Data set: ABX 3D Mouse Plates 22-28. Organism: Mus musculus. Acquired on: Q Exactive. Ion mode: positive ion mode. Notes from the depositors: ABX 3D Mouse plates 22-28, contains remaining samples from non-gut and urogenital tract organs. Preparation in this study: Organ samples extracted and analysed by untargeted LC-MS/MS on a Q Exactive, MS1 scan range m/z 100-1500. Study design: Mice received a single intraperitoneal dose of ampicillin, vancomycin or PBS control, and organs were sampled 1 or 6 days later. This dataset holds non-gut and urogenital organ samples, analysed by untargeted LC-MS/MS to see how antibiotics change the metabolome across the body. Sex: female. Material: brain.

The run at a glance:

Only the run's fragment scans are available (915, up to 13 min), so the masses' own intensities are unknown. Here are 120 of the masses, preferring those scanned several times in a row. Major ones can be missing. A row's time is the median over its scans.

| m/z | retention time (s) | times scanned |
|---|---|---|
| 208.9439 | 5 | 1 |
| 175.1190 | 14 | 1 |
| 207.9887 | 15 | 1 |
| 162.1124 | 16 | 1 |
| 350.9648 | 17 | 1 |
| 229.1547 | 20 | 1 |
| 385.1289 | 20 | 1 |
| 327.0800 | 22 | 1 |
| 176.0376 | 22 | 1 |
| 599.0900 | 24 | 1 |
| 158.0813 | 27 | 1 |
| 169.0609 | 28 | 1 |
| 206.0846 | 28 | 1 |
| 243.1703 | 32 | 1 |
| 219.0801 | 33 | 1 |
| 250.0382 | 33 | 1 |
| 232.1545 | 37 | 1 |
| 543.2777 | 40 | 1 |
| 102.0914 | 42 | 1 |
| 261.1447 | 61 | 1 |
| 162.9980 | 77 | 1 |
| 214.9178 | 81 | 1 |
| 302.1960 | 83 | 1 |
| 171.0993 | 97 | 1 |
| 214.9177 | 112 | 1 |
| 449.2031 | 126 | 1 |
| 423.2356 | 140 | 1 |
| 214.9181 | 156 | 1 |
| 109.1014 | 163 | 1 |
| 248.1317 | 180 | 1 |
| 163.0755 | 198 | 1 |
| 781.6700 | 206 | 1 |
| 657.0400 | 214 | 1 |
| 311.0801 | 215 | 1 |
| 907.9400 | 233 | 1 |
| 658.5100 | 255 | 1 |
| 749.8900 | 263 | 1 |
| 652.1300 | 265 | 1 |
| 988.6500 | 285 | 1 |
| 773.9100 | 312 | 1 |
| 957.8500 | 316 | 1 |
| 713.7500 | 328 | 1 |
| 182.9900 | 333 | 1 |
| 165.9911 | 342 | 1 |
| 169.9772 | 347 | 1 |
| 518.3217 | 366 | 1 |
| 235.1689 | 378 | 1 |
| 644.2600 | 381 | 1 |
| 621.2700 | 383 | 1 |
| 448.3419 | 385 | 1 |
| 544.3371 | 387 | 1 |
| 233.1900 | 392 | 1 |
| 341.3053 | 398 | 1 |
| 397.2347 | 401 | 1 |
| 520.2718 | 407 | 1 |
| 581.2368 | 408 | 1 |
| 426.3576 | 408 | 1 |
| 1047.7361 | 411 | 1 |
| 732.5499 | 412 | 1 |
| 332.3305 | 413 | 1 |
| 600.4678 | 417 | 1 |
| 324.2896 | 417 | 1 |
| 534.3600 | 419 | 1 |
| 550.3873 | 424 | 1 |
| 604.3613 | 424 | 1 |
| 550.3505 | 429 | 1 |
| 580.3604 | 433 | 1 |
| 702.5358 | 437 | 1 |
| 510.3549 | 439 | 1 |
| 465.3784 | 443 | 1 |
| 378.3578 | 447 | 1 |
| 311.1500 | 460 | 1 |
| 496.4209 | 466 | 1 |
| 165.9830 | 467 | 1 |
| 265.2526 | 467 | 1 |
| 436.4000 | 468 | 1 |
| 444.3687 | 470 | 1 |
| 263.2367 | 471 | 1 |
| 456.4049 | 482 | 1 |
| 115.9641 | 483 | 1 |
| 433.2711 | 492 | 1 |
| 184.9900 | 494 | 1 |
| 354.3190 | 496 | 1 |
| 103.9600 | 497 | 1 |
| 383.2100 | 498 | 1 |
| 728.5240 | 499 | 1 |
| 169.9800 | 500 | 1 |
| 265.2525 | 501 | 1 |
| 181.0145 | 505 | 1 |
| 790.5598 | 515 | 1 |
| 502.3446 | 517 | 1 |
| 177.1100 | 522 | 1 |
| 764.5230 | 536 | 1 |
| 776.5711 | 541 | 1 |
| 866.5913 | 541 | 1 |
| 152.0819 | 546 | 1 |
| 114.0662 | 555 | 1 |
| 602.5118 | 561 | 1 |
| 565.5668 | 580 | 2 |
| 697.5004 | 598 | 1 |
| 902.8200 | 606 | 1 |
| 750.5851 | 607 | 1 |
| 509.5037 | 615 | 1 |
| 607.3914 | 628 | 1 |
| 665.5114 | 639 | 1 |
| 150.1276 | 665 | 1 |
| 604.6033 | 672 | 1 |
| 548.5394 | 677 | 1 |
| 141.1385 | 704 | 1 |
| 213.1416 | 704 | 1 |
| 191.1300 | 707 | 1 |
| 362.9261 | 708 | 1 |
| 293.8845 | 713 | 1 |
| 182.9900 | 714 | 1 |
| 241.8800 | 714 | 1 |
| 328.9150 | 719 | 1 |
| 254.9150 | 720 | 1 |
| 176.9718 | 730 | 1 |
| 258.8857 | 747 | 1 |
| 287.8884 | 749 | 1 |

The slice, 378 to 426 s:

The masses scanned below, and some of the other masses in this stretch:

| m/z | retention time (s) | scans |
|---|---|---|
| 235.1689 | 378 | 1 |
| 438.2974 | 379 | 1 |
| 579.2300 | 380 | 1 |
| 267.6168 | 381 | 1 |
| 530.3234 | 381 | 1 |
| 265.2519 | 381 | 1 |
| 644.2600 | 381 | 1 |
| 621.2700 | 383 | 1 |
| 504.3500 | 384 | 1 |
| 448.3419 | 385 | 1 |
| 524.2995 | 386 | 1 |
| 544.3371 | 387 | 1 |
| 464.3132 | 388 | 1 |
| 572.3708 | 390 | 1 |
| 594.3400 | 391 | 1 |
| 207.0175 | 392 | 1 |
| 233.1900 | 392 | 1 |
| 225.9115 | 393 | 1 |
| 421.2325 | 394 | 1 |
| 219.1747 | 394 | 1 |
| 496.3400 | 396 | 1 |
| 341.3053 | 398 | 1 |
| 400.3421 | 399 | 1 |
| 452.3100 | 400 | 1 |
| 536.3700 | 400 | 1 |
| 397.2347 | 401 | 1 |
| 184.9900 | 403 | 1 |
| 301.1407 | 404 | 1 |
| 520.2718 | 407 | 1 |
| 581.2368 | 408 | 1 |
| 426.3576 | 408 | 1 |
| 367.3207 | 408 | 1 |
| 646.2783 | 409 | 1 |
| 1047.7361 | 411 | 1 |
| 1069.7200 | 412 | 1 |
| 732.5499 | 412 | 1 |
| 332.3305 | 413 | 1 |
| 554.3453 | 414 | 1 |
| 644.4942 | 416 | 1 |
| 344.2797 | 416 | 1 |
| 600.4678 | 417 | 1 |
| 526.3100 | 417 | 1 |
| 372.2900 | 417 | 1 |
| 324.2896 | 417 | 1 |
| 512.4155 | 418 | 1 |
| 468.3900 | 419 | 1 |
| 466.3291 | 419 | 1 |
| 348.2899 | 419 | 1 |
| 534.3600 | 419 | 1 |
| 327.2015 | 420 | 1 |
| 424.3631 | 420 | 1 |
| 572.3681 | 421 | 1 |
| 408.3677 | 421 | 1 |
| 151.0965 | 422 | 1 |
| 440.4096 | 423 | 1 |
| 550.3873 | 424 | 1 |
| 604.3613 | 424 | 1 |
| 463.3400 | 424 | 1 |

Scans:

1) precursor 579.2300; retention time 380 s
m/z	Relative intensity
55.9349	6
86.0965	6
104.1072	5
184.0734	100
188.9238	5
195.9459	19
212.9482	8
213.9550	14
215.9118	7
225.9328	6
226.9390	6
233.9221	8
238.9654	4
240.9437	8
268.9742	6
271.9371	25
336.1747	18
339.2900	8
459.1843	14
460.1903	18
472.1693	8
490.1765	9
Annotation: Fragments with one fitting formula: 104.1072 C5H14NO+, 86.0965 C5H12N+. No confident formula. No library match.

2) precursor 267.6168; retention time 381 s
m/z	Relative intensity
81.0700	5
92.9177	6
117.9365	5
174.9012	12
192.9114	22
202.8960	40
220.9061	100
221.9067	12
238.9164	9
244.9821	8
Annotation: Likely inorganic or metal-containing ion. (p = 0.65)

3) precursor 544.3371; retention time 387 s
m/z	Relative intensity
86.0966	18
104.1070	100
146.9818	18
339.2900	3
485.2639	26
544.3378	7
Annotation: [M+Na]+ of LPC 18:1, C26H52NO7P; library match, given at the level the spectrum supports. Double-bond position and branching are not determined.
Annotated peaks:
  86.0966 C5H12N+
  104.1070 C5H14NO+
  146.9818 C2H5NaO4P+
  339.2900 C21H39O3+
  485.2639 C23H43NaO7P+ (C3H9N lost)
  544.3378 C26H52NNaO7P+ (precursor)

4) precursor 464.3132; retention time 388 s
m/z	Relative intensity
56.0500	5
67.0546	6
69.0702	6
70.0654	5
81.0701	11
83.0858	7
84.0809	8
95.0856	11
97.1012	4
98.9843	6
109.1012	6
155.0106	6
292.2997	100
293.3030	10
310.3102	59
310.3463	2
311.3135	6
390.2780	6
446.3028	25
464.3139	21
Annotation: Ion C23H47NO6P+, likely [M+H]+ of C23H46NO6P; structure open. (p = 0.98).
Ranked candidates for C23H46NO6P [M+H]+:
  CCCCCC=CCC=CCCCCCCCCNCCOP(=O)(O)OCC(O)CO (in silico), p=0.13
  not listed, p=0.87
Annotated peaks:
  56.0500 C3H6N+
  67.0546 C5H7+
  69.0702 C5H9+
  70.0654 C4H8N+
  81.0701 C6H9+
  83.0858 C6H11+
  84.0809 C5H10N+
  95.0856 C7H11+
  97.1012 C7H13+
  98.9843 H4O4P+
  109.1012 C8H13+
  155.0106 C3H8O5P+
  292.2997 C20H38N+ (C3H9O6P lost)
  310.3102 C20H40NO+ (C3H7O5P lost)
  390.2780 C20H41NO4P+ (C3H6O2 lost)
  446.3028 C23H45NO5P+ (H2O lost)
  464.3139 C23H47NO6P+ (precursor)

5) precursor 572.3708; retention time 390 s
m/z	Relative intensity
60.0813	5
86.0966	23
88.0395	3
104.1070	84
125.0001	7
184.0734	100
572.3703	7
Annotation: LPC 22:4, C30H54NO7P, [M+H]+; lysophosphatidylcholine by its class-specific fragments.
Annotated peaks:
  60.0813 C3H10N+
  86.0966 C5H12N+
  104.1070 C5H14NO+
  125.0001 C2H6O4P+
  184.0734 C5H15NO4P+
  572.3703 C30H55NO7P+ (precursor)

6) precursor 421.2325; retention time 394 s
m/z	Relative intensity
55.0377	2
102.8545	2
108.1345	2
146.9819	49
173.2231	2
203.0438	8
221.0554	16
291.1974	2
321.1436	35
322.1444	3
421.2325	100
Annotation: Ion C18H39NaO7P+, likely [M+Na]+ of C18H39O7P; structure open. (p = 1.00). Likely class: Organic phosphoric acids and derivatives.
Ranked candidates for C18H39O7P [M+Na]+:
  Tri(butoxyethyl)phosphate, CCCCOCCOP(=O)(OCCOCCCC)OCCOCCCC, p=0.17
  not listed, p=0.83
Annotated peaks:
  146.9819 C2H5NaO4P+
  203.0438 C6H13NaO4P+
  221.0554 C6H15NaO5P+
  321.1436 C12H27NaO6P+ (C6H12O lost)
  421.2325 C18H39NaO7P+ (precursor)

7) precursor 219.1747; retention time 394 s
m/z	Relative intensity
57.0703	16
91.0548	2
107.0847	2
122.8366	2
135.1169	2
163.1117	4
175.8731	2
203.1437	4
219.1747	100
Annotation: Ion C15H23O+, likely [M+H]+ of C15H22O; structure open. (p = 0.95).
Ranked candidates for C15H22O [M+H]+:
  3,5-Di-tert-butylbenzaldehyde, CC(C)(C)c1cc(C=O)cc(C(C)(C)C)c1, p=0.13
  not listed, p=0.87
Annotated peaks:
  57.0703 C4H9+ (C11H14O lost)
  91.0548 C7H7+ (C8H16O lost)
  107.0847 C8H11+ (C7H12O lost)
  135.1169 C10H15+ (C5H8O lost)
  163.1117 C11H15O+ (C4H8 lost)
  203.1437 C14H19O+ (CH4 lost)
  219.1747 C15H23O+ (precursor)

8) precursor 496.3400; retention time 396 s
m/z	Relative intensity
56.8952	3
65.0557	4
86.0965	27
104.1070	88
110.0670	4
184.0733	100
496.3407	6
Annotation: [M+H]+ of LPC 16:0, C24H50NO7P (rule-based lipid annotation).
Annotated peaks:
  86.0965 C5H12N+
  104.1070 C5H14NO+
  184.0733 C5H15NO4P+
  496.3407 C24H51NO7P+ (precursor)

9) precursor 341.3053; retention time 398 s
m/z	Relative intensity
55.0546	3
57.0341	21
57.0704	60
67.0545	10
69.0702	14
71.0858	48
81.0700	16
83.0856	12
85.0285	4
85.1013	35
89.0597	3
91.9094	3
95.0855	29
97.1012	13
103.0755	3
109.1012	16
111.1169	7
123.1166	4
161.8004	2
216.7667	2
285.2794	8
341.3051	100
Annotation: Ion formula C21H41O3+; adduct and structure open. (p = 1.00). Likely class: Glycerolipids.
Annotated peaks:
  55.0546 C4H7+
  57.0341 C3H5O+
  57.0704 C4H9+
  67.0545 C5H7+
  69.0702 C5H9+
  71.0858 C5H11+
  81.0700 C6H9+
  83.0856 C6H11+
  85.0285 C4H5O2+
  85.1013 C6H13+
  95.0855 C7H11+
  97.1012 C7H13+
  103.0755 C5H11O2+
  109.1012 C8H13+
  111.1169 C8H15+
  123.1166 C9H15+
  285.2794 C18H37O2+ (C3H4O lost)
  341.3051 C21H41O3+ (precursor)

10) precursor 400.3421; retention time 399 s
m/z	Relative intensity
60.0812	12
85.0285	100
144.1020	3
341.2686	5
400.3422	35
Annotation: Ion formula C23H46NO4+; adduct and structure open. (p = 1.00). Likely class: Fatty Acyls.
Annotated peaks:
  60.0812 C3H10N+
  85.0285 C4H5O2+
  341.2686 C20H37O4+ (C3H9N lost)
  400.3422 C23H46NO4+ (precursor)

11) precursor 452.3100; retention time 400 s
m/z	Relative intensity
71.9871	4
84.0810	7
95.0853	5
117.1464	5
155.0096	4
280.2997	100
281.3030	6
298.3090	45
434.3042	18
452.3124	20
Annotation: Fragments with one fitting formula: 95.0853 C7H11+, 84.0810 C5H10N+. No confident formula. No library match.

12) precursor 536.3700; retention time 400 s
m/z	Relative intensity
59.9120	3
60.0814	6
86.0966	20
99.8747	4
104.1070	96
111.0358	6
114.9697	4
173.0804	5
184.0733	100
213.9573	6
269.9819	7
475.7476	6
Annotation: LPC 19:1, C27H54NO7P, [M+H]+; lysophosphatidylcholine by its class-specific fragments. Double-bond position and branching are not determined.
Annotated peaks:
  60.0814 C3H10N+
  86.0966 C5H12N+
  104.1070 C5H14NO+
  173.0804 C8H13O4+
  184.0733 C5H15NO4P+

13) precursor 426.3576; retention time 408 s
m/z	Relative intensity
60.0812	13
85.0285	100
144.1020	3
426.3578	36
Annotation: Ion formula C25H48NO4+; adduct and structure open. (p = 1.00).
Annotated peaks:
  60.0812 C3H10N+
  85.0285 C4H5O2+
  426.3578 C25H48NO4+ (precursor)

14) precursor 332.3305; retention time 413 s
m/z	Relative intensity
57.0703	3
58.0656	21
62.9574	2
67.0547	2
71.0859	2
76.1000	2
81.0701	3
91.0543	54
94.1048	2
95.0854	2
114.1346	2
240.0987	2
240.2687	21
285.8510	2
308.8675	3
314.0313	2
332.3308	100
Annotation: [M]+ of C23H42N: Benzyl-dimethyl-tetradecylammonium, CCCCCCCCCCCCCC[N+](C)(C)Cc1ccccc1, or an isomer much like it. (p = 0.94).
Annotated peaks:
  57.0703 C4H9+
  58.0656 C3H8N+
  67.0547 C5H7+
  71.0859 C5H11+
  81.0701 C6H9+
  91.0543 C7H7+
  240.2687 C16H34N+ (C7H8 lost)
  332.3308 C23H42N+ (precursor)

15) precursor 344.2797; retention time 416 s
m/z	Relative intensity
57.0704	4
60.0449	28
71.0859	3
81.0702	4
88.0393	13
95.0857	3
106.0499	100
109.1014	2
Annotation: [M+H]+ of Ser-C16:0 (C19H37NO4); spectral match. CCCCCCCCCCCCCCCC(=O)NC(CO)C(=O)O Chain isomers are possible.
Annotated peaks:
  57.0704 C4H9+
  60.0449 C2H6NO+
  71.0859 C5H11+
  81.0702 C6H9+
  88.0393 C3H6NO2+
  95.0857 C7H11+
  106.0499 C3H8NO3+
  109.1014 C8H13+

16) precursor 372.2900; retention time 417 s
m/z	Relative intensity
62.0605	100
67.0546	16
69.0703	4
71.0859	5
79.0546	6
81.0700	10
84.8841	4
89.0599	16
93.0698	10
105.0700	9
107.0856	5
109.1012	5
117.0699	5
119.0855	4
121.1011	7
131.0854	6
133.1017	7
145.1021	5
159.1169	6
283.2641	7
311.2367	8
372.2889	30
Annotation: N-acylethanolamine; NAE 22:6; C24H37NO2; [M+H]+. The chain is known only by its carbons and double bonds.
Annotated peaks:
  62.0605 C2H8NO+
  67.0546 C5H7+
  71.0859 C5H11+
  79.0546 C6H7+
  81.0700 C6H9+
  93.0698 C7H9+
  105.0700 C8H9+
  107.0856 C8H11+
  109.1012 C8H13+
  117.0699 C9H9+
  121.1011 C9H13+
  131.0854 C10H11+
  133.1017 C10H13+
  145.1021 C11H13+
  159.1169 C12H15+
  283.2641 C18H35O2+ (C6H3N lost)
  311.2367 C22H31O+ (C2H7NO lost)
  372.2889 C24H38NO2+ (precursor)

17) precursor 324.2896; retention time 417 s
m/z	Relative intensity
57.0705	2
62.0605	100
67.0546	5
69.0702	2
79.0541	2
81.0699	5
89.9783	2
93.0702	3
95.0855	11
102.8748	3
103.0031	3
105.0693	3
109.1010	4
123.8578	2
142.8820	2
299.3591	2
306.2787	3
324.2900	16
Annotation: [M+H]+ of NAE 18:2, C20H37NO2. (p = 0.97).
Annotated peaks:
  62.0605 C2H8NO+
  67.0546 C5H7+
  81.0699 C6H9+
  95.0855 C7H11+
  324.2900 C20H38NO2+ (precursor)

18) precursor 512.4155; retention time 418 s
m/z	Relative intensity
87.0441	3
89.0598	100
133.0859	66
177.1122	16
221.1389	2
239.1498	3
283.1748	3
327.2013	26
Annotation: Ion C26H58NO8+, likely [M+NH4]+ of C26H54O8; structure open. (p = 0.96).
Annotated peaks:
  89.0598 C4H9O2+
  133.0859 C6H13O3+
  177.1122 C8H17O4+
  327.2013 C14H31O8+ (C12H27N lost)

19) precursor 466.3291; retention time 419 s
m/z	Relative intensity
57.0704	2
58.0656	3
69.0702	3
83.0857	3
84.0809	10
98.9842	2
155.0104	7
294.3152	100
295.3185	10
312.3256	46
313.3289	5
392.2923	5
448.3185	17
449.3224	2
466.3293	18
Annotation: Ion C23H49NO6P+, likely [M+H]+ of C23H48NO6P; structure open. (p = 0.96).
Ranked candidates for C23H48NO6P [M+H]+:
  CCCCCCCCC=CCCCCCCCCNCCOP(=O)(O)OCC(O)CO (in silico), p=0.09
  not listed, p=0.91
Annotated peaks:
  84.0809 C5H10N+
  155.0104 C3H8O5P+
  294.3152 C20H40N+ (C3H9O6P lost)
  312.3256 C20H42NO+ (C3H7O5P lost)
  392.2923 C20H43NO4P+ (C3H6O2 lost)
  448.3185 C23H47NO5P+ (H2O lost)
  466.3293 C23H49NO6P+ (precursor)

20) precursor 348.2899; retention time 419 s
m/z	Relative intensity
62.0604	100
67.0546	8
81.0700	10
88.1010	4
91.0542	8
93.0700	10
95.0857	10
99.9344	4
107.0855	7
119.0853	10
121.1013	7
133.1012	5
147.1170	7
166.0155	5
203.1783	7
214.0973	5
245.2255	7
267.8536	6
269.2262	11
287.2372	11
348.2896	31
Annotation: [M+H]+ of NAE 20:4, C22H37NO2 (rule-based lipid annotation).
Annotated peaks:
  62.0604 C2H8NO+
  67.0546 C5H7+
  81.0700 C6H9+
  91.0542 C7H7+
  93.0700 C7H9+
  95.0857 C7H11+
  107.0855 C8H11+
  119.0853 C9H11+
  121.1013 C9H13+
  133.1012 C10H13+
  147.1170 C11H15+
  245.2255 C18H29+ (C4H9NO2 lost)
  269.2262 C20H29+
  287.2372 C20H31O+ (C2H7NO lost)
  348.2896 C22H38NO2+ (precursor)

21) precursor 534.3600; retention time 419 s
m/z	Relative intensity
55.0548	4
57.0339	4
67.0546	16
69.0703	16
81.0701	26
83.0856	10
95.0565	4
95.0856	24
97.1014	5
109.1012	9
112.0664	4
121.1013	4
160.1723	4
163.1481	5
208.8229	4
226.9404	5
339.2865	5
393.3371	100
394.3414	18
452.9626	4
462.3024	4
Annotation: Fragments with one fitting formula: 109.1012 C8H13+, 95.0856 C7H11+, 83.0856 C6H11+, 81.0701 C6H9+, 69.0703 C5H9+, 67.0546 C5H7+. No confident formula. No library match.

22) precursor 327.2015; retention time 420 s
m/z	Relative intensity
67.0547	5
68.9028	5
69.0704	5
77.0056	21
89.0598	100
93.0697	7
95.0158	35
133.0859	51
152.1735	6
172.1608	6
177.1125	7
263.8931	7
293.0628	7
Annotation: Best structure, with high confidence: heptaethylene glycol, OCCOCCOCCOCCOCCOCCOCCO (C14H30O8, [M+H]+). (p = 0.94). Likely class: Organooxygen compounds.
Ranked candidates for C14H30O8 [M+H]+:
  heptaethylene glycol, OCCOCCOCCOCCOCCOCCOCCO, p=0.94
  not listed, p=0.06
Annotated peaks:
  67.0547 C5H7+
  69.0704 C5H9+
  89.0598 C4H9O2+ from *CCOCCO
  93.0697 C7H9+
  133.0859 C6H13O3+ from *CCOCCOCCO
  177.1125 C8H17O4+ from *CCOCCOCCOCCO

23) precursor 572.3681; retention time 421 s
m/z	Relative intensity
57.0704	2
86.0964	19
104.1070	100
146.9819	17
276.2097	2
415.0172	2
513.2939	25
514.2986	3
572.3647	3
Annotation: Ion C28H56NNaO7P+, likely [M+Na]+ of C28H56NO7P; structure open. (p = 0.98).
Annotated peaks:
  86.0964 C5H12N+
  104.1070 C5H14NO+
  146.9819 C2H5NaO4P+
  513.2939 C25H47NaO7P+ (C3H9N lost)
  572.3647 C28H56NNaO7P+ (precursor)

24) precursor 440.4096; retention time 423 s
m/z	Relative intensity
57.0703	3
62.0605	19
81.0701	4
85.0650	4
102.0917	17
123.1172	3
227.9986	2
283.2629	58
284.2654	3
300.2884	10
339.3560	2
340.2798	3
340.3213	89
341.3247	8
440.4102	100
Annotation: Ion C27H54NO3+, likely [M+H]+ of C27H53NO3; structure open. (p = 0.98). Likely class: Fatty Acyls.
Ranked candidates for C27H53NO3 [M+H]+:
  CCCCCCCCCCCCCCCC(=O)OCCN1C(C)(C)CC(O)CC1(C)C (in silico), p=0.20
  not listed, p=0.80
Annotated peaks:
  62.0605 C2H8NO+
  81.0701 C6H9+
  85.0650 C5H9O+
  102.0917 C5H12NO+
  283.2629 C18H35O2+ (C9H19NO lost)
  340.3213 C21H42NO2+ (C6H12O lost)
  440.4102 C27H54NO3+ (precursor)

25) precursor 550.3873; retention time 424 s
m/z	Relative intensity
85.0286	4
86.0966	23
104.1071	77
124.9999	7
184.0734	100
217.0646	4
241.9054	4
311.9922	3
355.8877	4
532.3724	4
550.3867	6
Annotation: Appears at about the same time as scan 23, and the two masses fit one molecule, C28H56NO7P, as [M+Na]+ there and [M+H]+ here. Fragments are those of a lysophosphatidylcholine. Mass fits LPC 20:1, C28H56NO7P, as [M+H]+. The chain is known only by its carbons and double bonds.
Annotated peaks:
  86.0966 C5H12N+
  104.1071 C5H14NO+
  124.9999 C2H6O4P+
  184.0734 C5H15NO4P+
  550.3867 C28H57NO7P+ (precursor)

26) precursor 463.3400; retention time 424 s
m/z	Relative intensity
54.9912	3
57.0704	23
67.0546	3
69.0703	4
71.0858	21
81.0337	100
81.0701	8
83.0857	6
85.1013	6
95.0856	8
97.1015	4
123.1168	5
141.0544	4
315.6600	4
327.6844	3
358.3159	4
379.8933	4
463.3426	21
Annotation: Ion formula probably C28H47O5+. Possibly formed in the source. (p = 0.87).
Annotated peaks:
  57.0704 C4H9+
  69.0703 C5H9+
  71.0858 C5H11+
  81.0337 C5H5O+
  81.0701 C6H9+
  83.0857 C6H11+
  85.1013 C6H13+
  95.0856 C7H11+
  123.1168 C9H15+
  463.3426 C28H47O5+ (precursor)

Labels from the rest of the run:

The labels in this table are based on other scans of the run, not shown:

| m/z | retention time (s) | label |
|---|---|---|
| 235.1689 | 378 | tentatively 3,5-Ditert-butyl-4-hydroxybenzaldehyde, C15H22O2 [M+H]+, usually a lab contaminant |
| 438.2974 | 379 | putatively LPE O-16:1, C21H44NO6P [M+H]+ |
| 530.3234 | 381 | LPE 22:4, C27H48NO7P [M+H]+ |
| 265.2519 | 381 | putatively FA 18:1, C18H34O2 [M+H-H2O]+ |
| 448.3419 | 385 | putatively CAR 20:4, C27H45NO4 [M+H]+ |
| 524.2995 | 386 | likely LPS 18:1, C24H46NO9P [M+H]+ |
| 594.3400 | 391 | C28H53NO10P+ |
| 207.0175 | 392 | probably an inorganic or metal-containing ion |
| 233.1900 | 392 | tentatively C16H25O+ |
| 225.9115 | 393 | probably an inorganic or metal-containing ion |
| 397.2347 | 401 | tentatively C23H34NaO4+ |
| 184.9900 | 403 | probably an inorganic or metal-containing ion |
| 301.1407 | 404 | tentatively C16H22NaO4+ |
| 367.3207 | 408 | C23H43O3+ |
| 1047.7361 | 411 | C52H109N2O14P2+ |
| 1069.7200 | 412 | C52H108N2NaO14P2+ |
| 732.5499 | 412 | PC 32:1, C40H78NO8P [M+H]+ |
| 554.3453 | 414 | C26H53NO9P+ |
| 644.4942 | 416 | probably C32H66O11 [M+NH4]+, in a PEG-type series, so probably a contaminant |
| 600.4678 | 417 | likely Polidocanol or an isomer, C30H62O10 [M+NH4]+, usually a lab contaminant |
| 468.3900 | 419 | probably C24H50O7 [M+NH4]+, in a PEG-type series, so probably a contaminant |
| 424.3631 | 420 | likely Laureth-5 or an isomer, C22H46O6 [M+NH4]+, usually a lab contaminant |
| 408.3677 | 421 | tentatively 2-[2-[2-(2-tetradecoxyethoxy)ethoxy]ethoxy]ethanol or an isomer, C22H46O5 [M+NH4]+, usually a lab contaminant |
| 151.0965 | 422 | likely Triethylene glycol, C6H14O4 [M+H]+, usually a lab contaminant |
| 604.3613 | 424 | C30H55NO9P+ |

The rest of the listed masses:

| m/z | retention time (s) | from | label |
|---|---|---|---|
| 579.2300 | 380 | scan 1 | unknown |
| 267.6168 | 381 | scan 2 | probably an inorganic or metal-containing ion |
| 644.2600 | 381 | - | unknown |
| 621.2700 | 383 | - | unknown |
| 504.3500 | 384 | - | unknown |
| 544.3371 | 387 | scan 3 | putatively LPC 18:1, C26H52NO7P [M+Na]+ |
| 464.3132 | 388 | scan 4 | probably C23H46NO6P [M+H]+ |
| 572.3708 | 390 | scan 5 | LPC 22:4, C30H54NO7P [M+H]+ |
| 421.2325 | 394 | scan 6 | probably C18H39O7P [M+Na]+ |
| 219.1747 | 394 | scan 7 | probably C15H22O [M+H]+ |
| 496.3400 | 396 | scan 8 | LPC 16:0, C24H50NO7P [M+H]+ |
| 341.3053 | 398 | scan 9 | C21H41O3+ |
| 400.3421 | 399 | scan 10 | C23H46NO4+ |
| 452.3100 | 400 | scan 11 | unknown |
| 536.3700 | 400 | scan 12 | LPC 19:1, C27H54NO7P [M+H]+ |
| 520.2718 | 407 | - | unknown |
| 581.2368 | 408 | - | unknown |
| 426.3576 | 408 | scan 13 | C25H48NO4+ |
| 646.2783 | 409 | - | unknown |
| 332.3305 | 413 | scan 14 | Benzyl-dimethyl-tetradecylammonium or an isomer, C23H42N [M]+, usually a lab contaminant |
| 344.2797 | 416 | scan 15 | putatively Ser-C16:0 or an isomer, C19H37NO4 [M+H]+ |
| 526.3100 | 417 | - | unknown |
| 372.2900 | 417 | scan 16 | NAE 22:6, C24H37NO2 [M+H]+ |
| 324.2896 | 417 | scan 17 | NAE 18:2, C20H37NO2 [M+H]+ |
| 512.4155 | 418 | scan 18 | probably C26H54O8 [M+NH4]+, in a PEG-type series, so probably a contaminant |
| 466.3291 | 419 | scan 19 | probably C23H48NO6P [M+H]+ |
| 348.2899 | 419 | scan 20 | NAE 20:4, C22H37NO2 [M+H]+ |
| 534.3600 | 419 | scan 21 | unknown |
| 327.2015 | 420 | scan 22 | heptaethylene glycol, C14H30O8 [M+H]+, usually a lab contaminant |
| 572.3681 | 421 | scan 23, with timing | probably [M+Na]+ of the molecule that gives 550.3873 (LPC 20:1) |
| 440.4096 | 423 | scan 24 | probably C27H53NO3 [M+H]+ |
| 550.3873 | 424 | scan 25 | LPC 20:1, C28H56NO7P [M+H]+ |
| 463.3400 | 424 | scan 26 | tentatively C28H47O5+ |

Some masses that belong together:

- At 424 s, 2 masses probably come from one molecule, LPC 20:1 (C28H56NO7P): 550.3873 [M+H]+ and 572.3681 [M+Na]+.